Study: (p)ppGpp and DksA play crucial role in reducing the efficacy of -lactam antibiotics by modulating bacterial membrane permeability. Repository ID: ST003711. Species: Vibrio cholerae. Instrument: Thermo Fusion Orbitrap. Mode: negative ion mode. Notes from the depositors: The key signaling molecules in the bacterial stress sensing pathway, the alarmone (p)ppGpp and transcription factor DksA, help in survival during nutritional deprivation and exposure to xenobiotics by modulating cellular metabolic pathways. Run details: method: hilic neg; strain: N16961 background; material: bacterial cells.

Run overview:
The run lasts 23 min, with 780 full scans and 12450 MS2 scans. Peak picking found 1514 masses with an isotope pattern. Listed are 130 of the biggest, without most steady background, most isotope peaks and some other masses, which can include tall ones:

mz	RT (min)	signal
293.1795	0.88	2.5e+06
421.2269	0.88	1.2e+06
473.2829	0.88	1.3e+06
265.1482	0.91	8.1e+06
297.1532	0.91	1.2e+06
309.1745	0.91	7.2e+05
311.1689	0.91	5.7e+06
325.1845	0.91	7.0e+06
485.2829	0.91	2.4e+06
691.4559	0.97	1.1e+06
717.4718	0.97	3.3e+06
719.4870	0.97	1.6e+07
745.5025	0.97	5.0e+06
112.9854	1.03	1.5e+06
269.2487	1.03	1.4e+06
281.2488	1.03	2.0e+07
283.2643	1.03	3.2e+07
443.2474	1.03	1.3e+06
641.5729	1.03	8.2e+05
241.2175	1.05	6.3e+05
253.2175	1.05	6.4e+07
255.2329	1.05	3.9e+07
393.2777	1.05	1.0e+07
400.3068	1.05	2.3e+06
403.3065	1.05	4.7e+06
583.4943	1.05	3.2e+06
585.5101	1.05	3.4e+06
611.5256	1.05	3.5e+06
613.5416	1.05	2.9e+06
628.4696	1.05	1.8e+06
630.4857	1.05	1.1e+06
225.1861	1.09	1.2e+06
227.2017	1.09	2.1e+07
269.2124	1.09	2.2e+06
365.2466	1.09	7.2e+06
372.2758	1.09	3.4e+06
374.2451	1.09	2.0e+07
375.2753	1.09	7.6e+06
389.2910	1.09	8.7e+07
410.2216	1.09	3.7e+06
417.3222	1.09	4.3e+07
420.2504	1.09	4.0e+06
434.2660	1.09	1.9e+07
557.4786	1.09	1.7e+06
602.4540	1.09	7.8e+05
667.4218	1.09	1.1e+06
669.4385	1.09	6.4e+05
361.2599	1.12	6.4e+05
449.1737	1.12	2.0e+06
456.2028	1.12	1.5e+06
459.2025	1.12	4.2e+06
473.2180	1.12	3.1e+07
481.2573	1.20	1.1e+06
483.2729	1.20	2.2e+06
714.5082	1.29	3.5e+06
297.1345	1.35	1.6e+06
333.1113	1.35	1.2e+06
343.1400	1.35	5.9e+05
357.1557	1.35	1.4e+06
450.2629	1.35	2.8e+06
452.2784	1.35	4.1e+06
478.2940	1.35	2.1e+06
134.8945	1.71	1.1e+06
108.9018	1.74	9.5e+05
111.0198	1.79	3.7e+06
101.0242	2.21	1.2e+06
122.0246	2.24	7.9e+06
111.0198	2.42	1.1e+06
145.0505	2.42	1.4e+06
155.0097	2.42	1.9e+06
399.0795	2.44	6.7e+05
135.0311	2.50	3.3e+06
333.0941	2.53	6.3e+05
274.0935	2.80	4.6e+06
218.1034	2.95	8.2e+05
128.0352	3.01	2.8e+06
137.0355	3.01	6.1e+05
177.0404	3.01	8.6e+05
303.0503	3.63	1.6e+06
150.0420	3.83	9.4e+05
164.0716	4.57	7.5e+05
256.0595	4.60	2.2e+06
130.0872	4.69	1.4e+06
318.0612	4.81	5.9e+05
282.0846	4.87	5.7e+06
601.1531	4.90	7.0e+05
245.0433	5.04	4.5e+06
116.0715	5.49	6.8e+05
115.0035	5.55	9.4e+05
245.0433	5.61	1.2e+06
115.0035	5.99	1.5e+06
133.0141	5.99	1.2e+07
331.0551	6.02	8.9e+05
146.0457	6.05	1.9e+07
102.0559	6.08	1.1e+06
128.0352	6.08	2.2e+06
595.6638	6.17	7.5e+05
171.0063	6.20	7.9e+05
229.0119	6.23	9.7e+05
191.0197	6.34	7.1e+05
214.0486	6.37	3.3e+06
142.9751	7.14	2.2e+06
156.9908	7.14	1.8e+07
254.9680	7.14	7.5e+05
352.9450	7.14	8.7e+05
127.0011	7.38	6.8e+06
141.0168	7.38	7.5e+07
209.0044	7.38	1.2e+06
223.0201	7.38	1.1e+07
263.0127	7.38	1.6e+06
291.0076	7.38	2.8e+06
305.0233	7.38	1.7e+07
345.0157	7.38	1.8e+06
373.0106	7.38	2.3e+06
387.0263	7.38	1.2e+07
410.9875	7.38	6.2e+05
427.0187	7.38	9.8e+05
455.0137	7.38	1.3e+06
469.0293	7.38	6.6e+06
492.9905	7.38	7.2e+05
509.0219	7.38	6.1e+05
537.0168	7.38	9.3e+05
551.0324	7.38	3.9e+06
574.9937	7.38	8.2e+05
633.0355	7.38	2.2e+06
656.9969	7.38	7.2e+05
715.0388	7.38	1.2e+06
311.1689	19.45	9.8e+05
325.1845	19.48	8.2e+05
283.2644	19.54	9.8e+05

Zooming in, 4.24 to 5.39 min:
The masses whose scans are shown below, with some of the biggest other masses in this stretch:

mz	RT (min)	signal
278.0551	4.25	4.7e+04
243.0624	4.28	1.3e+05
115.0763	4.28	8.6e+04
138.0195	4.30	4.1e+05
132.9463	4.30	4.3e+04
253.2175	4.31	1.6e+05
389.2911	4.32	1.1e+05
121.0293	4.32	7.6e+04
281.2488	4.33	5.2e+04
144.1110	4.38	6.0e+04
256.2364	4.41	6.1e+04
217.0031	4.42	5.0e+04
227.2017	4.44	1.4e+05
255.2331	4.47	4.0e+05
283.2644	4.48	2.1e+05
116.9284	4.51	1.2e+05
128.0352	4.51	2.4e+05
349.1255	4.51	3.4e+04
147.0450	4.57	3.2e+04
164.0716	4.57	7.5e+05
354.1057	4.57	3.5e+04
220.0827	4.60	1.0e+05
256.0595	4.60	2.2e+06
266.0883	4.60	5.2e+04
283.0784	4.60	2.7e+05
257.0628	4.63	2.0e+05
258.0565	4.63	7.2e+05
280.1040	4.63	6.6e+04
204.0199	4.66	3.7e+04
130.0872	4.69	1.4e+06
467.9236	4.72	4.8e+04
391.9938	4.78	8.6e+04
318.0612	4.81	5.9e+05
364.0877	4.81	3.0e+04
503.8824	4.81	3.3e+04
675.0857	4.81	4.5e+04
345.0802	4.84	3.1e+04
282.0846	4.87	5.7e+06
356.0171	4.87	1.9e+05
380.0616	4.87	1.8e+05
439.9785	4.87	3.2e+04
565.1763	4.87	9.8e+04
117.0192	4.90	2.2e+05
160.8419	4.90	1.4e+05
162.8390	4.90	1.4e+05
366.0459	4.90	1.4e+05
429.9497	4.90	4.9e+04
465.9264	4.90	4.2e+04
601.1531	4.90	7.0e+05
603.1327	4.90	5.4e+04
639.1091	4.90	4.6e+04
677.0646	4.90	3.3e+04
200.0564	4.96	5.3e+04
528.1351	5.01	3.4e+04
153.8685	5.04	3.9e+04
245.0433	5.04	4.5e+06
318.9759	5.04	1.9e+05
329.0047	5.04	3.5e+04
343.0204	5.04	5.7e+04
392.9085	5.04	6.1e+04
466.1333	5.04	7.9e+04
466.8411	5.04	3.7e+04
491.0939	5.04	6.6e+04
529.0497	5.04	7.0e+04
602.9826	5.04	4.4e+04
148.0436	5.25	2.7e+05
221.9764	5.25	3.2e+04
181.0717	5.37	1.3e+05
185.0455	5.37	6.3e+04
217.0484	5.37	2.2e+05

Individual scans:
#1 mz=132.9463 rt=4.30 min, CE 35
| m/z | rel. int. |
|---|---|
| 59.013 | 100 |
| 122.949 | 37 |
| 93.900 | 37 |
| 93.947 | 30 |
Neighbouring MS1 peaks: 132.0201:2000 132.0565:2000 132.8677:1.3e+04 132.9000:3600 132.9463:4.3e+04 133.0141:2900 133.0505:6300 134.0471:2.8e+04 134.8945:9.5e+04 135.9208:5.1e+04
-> Likely inorganic or metal-containing ion. Confidence 0.65.

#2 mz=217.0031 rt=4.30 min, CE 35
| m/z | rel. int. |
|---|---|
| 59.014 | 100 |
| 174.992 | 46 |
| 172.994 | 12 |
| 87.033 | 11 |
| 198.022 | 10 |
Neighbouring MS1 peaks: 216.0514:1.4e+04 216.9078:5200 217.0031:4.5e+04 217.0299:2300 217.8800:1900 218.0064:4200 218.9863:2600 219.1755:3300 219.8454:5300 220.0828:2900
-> Formula candidates: C4H11O6P2-, score 0.10. Precursor loses C2H2O to 174.992.

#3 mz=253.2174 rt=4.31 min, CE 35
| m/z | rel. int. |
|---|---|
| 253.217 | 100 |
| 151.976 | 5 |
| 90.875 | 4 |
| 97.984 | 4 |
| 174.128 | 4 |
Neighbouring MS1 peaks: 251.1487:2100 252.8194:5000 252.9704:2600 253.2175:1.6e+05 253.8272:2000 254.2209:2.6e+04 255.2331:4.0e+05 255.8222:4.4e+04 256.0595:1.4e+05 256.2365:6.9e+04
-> Ion formula probably C16H29O2-.

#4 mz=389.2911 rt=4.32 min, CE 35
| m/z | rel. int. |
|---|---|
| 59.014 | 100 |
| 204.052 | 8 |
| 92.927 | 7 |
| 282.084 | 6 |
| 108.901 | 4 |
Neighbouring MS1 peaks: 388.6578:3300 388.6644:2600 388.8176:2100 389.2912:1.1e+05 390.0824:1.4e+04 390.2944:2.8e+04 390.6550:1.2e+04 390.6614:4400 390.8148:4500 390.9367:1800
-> Ion formula probably C21H41O6-. Confidence 0.62.
Assigned peaks: 59.014: C2H3O2-

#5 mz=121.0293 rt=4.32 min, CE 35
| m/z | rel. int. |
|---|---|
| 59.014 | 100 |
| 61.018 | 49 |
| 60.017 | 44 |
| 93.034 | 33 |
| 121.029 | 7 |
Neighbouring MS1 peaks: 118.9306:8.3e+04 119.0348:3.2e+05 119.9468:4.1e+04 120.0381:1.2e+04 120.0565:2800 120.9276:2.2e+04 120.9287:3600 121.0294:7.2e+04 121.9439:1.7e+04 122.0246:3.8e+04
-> C7H5O2-; most likely C7H6O2 as [M-H]-. No structure assigned.

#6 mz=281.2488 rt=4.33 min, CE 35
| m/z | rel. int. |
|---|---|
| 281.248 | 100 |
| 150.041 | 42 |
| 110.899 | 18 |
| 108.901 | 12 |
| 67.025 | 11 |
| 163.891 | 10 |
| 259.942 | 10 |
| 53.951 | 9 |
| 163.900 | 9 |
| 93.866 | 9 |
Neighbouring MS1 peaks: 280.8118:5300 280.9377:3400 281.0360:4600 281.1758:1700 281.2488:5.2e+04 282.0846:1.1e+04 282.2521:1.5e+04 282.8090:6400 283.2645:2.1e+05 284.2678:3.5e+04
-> Ion formula probably C18H33O2-.

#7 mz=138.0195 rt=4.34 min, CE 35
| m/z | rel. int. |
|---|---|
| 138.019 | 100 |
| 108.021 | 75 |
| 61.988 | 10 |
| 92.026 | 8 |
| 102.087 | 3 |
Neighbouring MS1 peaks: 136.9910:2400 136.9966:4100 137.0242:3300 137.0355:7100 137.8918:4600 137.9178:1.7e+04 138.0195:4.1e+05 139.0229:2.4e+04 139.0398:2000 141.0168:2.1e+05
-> The ion is C6H4NO3-.

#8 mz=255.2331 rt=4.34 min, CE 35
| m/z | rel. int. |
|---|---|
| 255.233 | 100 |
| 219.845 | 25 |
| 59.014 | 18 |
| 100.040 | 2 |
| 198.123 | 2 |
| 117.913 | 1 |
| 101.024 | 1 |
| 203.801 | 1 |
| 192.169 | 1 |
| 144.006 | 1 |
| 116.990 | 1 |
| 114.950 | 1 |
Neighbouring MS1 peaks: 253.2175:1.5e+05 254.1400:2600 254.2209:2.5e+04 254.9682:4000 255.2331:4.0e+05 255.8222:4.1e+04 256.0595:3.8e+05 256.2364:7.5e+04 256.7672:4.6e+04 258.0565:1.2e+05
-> C16H31O2-; most likely C16H32O2 as [M-H]-. No structure assigned.

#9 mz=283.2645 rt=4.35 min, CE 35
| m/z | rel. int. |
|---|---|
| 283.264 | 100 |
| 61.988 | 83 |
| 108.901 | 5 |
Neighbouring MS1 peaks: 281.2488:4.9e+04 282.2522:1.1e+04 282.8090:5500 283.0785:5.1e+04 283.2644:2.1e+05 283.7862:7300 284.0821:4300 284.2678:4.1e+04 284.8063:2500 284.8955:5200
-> Ion formula probably C18H35O2-.

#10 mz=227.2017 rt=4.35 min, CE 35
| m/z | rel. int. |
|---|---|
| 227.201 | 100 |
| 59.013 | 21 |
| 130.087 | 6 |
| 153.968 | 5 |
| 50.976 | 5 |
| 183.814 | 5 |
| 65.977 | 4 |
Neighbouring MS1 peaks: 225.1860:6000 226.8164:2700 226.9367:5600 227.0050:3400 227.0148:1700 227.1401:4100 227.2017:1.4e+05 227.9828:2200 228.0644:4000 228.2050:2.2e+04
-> The ion is C14H27O2-.

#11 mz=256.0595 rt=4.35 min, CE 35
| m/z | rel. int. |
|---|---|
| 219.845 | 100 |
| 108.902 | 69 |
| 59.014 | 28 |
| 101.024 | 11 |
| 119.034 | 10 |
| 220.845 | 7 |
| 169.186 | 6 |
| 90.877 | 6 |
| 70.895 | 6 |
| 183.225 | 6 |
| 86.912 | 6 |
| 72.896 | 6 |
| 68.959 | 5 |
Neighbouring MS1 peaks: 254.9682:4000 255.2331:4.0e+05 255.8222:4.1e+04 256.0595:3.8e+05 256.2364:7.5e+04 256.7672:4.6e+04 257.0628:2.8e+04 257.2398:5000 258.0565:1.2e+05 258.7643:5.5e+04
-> The ion is C8H15ClNO6-. Another ion of the same compound would help confirm this.

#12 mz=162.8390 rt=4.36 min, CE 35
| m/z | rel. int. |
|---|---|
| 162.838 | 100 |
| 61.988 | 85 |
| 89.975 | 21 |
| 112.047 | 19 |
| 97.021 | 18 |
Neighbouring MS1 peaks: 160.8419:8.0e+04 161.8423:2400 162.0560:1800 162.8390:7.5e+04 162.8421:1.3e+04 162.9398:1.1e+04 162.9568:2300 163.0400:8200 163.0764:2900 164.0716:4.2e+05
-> Likely inorganic or metal-containing ion. Confidence 0.65.

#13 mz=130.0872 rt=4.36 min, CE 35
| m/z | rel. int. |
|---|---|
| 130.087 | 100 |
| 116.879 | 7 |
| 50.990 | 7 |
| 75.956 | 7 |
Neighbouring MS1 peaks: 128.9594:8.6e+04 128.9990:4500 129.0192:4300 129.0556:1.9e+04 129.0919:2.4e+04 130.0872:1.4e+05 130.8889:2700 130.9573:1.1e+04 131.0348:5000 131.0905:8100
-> Ion formula probably C6H12NO2-.

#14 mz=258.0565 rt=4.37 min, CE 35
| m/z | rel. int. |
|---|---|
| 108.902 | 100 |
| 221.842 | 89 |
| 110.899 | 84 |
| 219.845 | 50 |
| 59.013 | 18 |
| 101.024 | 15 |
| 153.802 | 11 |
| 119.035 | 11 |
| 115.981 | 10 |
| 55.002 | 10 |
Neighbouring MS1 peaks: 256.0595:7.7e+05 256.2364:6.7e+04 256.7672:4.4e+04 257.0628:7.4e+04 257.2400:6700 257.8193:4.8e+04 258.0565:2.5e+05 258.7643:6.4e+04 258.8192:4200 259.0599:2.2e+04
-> Likely inorganic or metal-containing ion. Confidence 0.80.

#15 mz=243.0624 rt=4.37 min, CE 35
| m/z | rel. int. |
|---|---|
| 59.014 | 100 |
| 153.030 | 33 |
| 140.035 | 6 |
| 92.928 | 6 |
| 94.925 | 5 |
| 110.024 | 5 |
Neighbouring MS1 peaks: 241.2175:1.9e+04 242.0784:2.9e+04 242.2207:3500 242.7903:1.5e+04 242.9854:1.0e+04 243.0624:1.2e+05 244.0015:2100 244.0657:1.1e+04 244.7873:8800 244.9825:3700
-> [M-H]- of C9H12N2O6; best candidate, uncertain: Pseudouridine, O=c1[nH]cc(C2OC(CO)C(O)C2O)c(=O)[nH]1. Confidence 0.60.
Assigned peaks: 59.014: C2H3O2-; 110.024: C5H4NO2-; 140.035: C6H6NO3-; 153.030: C6H5N2O3-
Possible structures for C9H12N2O6 [M-H]- (probability): Pseudouridine, O=c1[nH]cc(C2OC(CO)C(O)C2O)c(=O)[nH]1 (0.60); O=c1cc(C2OC(CO)C(O)C2O)[nH]c(=O)[nH]1 (0.04); other (0.36)

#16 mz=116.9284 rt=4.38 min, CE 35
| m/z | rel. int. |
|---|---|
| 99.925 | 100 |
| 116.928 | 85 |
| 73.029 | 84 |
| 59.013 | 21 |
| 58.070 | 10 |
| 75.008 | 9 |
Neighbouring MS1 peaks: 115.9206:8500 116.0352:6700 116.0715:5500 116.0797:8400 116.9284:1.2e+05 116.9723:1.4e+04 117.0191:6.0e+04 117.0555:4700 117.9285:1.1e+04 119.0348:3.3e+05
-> Not annotated.

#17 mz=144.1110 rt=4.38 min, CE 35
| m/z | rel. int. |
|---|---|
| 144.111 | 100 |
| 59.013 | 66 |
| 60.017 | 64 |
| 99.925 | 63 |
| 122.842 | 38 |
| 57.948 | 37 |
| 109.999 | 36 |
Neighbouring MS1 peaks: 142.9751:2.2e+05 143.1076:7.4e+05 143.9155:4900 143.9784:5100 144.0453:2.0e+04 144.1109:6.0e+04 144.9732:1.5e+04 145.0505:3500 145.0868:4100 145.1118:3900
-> The ion is C8H15O2-. What was isolated is the M+1 isotope of that ion.

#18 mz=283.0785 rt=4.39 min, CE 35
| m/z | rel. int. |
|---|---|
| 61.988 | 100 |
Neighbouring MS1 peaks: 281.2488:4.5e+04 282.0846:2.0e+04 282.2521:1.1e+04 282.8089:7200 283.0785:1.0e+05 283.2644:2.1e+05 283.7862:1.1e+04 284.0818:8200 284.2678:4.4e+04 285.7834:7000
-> Elutes with scan 11, and the two masses fit one molecule, C8H15NO6, as [M+Cl]- there and [M+NO3]- here. So this ion is probably C8H15N2O9-.

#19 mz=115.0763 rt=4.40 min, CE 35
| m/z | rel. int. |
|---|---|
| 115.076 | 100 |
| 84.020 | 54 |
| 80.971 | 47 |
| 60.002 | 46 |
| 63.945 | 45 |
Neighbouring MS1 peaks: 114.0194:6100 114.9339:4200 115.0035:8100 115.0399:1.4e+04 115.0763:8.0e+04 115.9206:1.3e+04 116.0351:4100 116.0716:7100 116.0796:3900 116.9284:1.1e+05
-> The ion is C6H11O2-. A better scan would help confirm this. Much of the strong signal is not assigned to this ion.

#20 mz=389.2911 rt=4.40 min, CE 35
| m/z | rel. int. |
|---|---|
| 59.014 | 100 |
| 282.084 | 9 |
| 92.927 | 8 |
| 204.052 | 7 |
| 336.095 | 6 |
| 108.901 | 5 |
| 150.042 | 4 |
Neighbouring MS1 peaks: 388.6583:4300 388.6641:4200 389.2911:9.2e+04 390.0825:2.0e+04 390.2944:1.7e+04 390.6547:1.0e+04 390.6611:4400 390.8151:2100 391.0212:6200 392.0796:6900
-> Ion formula probably C21H41O6-. Confidence 0.62.
Assigned peaks: 59.014: C2H3O2-

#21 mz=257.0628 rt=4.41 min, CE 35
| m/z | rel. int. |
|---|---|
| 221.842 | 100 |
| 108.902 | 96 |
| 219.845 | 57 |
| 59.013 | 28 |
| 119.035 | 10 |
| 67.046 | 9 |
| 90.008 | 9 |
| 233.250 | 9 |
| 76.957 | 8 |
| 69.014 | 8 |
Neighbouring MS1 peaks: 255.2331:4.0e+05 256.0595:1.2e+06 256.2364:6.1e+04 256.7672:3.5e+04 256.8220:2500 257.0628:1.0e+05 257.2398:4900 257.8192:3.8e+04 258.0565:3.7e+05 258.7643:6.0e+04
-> The ion is C8H15ClNO6-. What was isolated is the M+1 isotope of that ion.

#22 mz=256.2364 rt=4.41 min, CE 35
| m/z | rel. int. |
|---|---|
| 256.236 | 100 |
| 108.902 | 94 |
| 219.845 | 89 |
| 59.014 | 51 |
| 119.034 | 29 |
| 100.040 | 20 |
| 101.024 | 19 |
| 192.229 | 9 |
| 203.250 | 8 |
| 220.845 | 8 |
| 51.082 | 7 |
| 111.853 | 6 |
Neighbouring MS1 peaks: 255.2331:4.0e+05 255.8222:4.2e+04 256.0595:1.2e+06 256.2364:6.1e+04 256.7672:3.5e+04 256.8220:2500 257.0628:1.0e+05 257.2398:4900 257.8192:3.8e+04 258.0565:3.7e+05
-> Ion formula probably C16H31O2-. What was isolated is the M+1 isotope of that ion. The spectrum may be mixed.

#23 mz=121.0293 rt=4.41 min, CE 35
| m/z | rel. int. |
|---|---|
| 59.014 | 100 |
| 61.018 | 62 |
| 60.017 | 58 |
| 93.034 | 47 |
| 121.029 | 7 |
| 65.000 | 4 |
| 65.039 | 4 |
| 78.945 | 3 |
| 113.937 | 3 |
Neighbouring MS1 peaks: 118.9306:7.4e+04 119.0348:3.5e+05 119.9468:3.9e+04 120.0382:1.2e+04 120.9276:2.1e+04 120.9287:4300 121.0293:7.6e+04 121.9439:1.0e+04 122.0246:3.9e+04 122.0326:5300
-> C7H5O2-; most likely C7H6O2 as [M-H]-. No structure assigned.

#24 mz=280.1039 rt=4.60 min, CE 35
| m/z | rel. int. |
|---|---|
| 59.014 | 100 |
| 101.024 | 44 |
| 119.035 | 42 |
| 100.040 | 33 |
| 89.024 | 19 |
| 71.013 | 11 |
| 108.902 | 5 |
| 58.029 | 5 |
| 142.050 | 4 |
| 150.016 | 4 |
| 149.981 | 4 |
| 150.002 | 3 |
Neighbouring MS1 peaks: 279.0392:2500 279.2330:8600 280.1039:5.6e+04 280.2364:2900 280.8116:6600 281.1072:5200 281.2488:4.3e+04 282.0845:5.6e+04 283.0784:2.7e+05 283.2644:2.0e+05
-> The ion is C10H18NO8-. Confidence 1.00.
Assigned peaks: 58.029: C2H4NO-; 59.014: C2H3O2-; 71.013: C3H3O2-; 89.024: C3H5O3-; 100.040: C4H6NO2-; 101.024: C4H5O3-; 119.035: C4H7O4-

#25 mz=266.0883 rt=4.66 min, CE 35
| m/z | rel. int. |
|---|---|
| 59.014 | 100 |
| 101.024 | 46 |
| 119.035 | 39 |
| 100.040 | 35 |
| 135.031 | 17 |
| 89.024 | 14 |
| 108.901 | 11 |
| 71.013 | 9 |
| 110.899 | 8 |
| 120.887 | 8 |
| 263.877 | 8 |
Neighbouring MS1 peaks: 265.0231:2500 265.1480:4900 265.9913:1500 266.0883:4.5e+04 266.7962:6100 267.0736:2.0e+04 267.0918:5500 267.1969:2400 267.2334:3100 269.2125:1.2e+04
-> This mass peaks at the same time as that of scan 11, and the two masses fit one molecule, C8H15NO6, as [M+Cl]- there and [M+HCOO]- here. N-acetylglucosamine, C8H15NO6, [M+HCOO]-, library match (level 2). SMILES CC(O)=NC1C(O)OC(CO)C(O)C1O The isomer N-Acetyl-D-Mannosamine (CC(=O)NC(C=O)C(O)C(O)C(O)CO) fits about as well.
Assigned peaks: 59.014: C2H3O2-; 71.013: C3H3O2-; 89.024: C3H5O3-; 100.040: C4H6NO2-; 101.024: C4H5O3-; 119.035: C4H7O4-

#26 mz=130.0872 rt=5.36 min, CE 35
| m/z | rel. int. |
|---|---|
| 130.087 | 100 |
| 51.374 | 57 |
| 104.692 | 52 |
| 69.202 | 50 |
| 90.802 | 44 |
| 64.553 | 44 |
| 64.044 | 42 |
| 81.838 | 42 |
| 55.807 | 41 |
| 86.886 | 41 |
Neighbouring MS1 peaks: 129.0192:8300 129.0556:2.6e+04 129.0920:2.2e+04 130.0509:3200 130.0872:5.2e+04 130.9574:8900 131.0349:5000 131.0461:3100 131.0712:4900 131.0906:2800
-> Ion formula probably C6H12NO2-. A better scan would help confirm this. Much of the strong signal is not assigned to this ion.

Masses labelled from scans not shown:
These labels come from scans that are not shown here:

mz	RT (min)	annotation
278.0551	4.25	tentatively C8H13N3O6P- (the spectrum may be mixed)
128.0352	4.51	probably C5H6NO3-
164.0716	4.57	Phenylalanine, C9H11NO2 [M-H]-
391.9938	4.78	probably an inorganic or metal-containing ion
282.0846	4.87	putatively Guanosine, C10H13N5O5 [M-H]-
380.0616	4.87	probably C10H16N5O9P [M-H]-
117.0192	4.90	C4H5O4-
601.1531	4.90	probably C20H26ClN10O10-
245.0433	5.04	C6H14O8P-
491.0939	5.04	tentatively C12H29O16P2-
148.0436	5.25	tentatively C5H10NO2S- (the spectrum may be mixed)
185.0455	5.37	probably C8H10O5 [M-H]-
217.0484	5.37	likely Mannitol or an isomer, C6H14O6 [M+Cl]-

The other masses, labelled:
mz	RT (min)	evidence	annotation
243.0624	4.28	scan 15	tentatively Pseudouridine, C9H12N2O6 [M-H]-
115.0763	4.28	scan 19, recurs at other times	probably C6H11O2- (the spectrum may be mixed) (perhaps background, or a peak's tail)
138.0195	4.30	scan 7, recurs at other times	probably C6H4NO3- (perhaps background, or a peak's tail)
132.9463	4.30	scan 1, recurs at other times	probably an inorganic or metal-containing ion (perhaps background, or a peak's tail)
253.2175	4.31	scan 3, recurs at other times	tentatively C16H29O2- (perhaps background, or a peak's tail)
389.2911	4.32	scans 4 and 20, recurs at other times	tentatively C21H41O6- (perhaps background, or a peak's tail)
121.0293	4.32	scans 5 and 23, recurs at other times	probably C7H6O2 [M-H]- (perhaps background, or a peak's tail)
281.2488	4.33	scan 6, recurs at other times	tentatively C18H33O2- (perhaps background, or a peak's tail)
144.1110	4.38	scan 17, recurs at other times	perhaps an isotope peak of C8H15O2- (perhaps background, or a peak's tail)
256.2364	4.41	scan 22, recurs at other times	perhaps an isotope peak of C16H31O2- (perhaps background, or a peak's tail)
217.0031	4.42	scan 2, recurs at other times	no label (perhaps background, or a peak's tail)
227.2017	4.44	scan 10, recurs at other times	probably C14H27O2- (perhaps background, or a peak's tail)
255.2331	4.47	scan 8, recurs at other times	probably C16H32O2 [M-H]- (perhaps background, or a peak's tail)
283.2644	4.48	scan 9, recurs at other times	tentatively C18H35O2- (perhaps background, or a peak's tail)
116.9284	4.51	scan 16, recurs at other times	no label (perhaps background, or a peak's tail)
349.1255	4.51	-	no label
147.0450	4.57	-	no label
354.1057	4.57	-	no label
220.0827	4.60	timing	probably [M-H]- of the molecule that gives 266.0883 (putatively N-acetylglucosamine or an isomer)
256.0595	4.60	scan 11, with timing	probably [M+Cl]- of the molecule that gives 266.0883 (putatively N-acetylglucosamine or an isomer)
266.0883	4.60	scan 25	putatively N-acetylglucosamine or an isomer, C8H15NO6 [M+HCOO]-
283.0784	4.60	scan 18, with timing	probably [M+NO3]- of the molecule that gives 266.0883 (putatively N-acetylglucosamine or an isomer)
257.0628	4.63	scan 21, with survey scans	probably an isotope peak of 256.0595
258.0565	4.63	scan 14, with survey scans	probably an isotope peak of 256.0595
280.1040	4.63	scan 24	C10H18NO8-
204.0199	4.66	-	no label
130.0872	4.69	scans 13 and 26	tentatively C6H12NO2-
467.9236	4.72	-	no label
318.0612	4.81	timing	probably [M+Cl]- of the molecule that gives 282.0846 (putatively Guanosine)
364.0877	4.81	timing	probably [M-H+CH3COONa]- of the molecule that gives 282.0846 (putatively Guanosine)
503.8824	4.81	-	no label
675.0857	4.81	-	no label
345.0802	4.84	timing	probably [M+NO3]- of the molecule that gives 282.0846 (putatively Guanosine)
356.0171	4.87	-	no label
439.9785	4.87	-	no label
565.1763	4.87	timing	probably [2M-H]- of the molecule that gives 282.0846 (putatively Guanosine)
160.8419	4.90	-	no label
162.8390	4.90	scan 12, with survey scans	probably an isotope peak of 160.8419
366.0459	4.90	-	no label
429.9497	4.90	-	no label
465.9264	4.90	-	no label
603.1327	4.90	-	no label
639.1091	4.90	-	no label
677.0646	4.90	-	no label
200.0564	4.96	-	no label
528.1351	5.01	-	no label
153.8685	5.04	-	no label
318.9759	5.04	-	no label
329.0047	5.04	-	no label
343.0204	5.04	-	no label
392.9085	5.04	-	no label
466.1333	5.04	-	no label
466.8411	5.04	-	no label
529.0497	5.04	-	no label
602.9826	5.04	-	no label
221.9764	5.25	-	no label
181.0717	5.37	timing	probably [M-H]- of the molecule that gives 217.0484 (likely Mannitol or an isomer)

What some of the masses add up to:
- At 4.60 min, 4 masses probably come from one molecule, putatively N-acetylglucosamine or an isomer (C8H15NO6): 266.0883 [M+HCOO]-, 220.0827 [M-H]-, 256.0595 [M+Cl]- and 283.0784 [M+NO3]-.
- At 4.87 min, 5 masses probably come from one molecule, putatively Guanosine (C10H13N5O5): 282.0846 [M-H]-, 318.0612 [M+Cl]-, 345.0802 [M+NO3]-, 364.0877 [M-H+CH3COONa]- and 565.1763 [2M-H]-.
- At 5.37 min, 2 masses probably come from one molecule, likely Mannitol or an isomer (C6H14O6): 217.0484 [M+Cl]- and 181.0717 [M-H]-.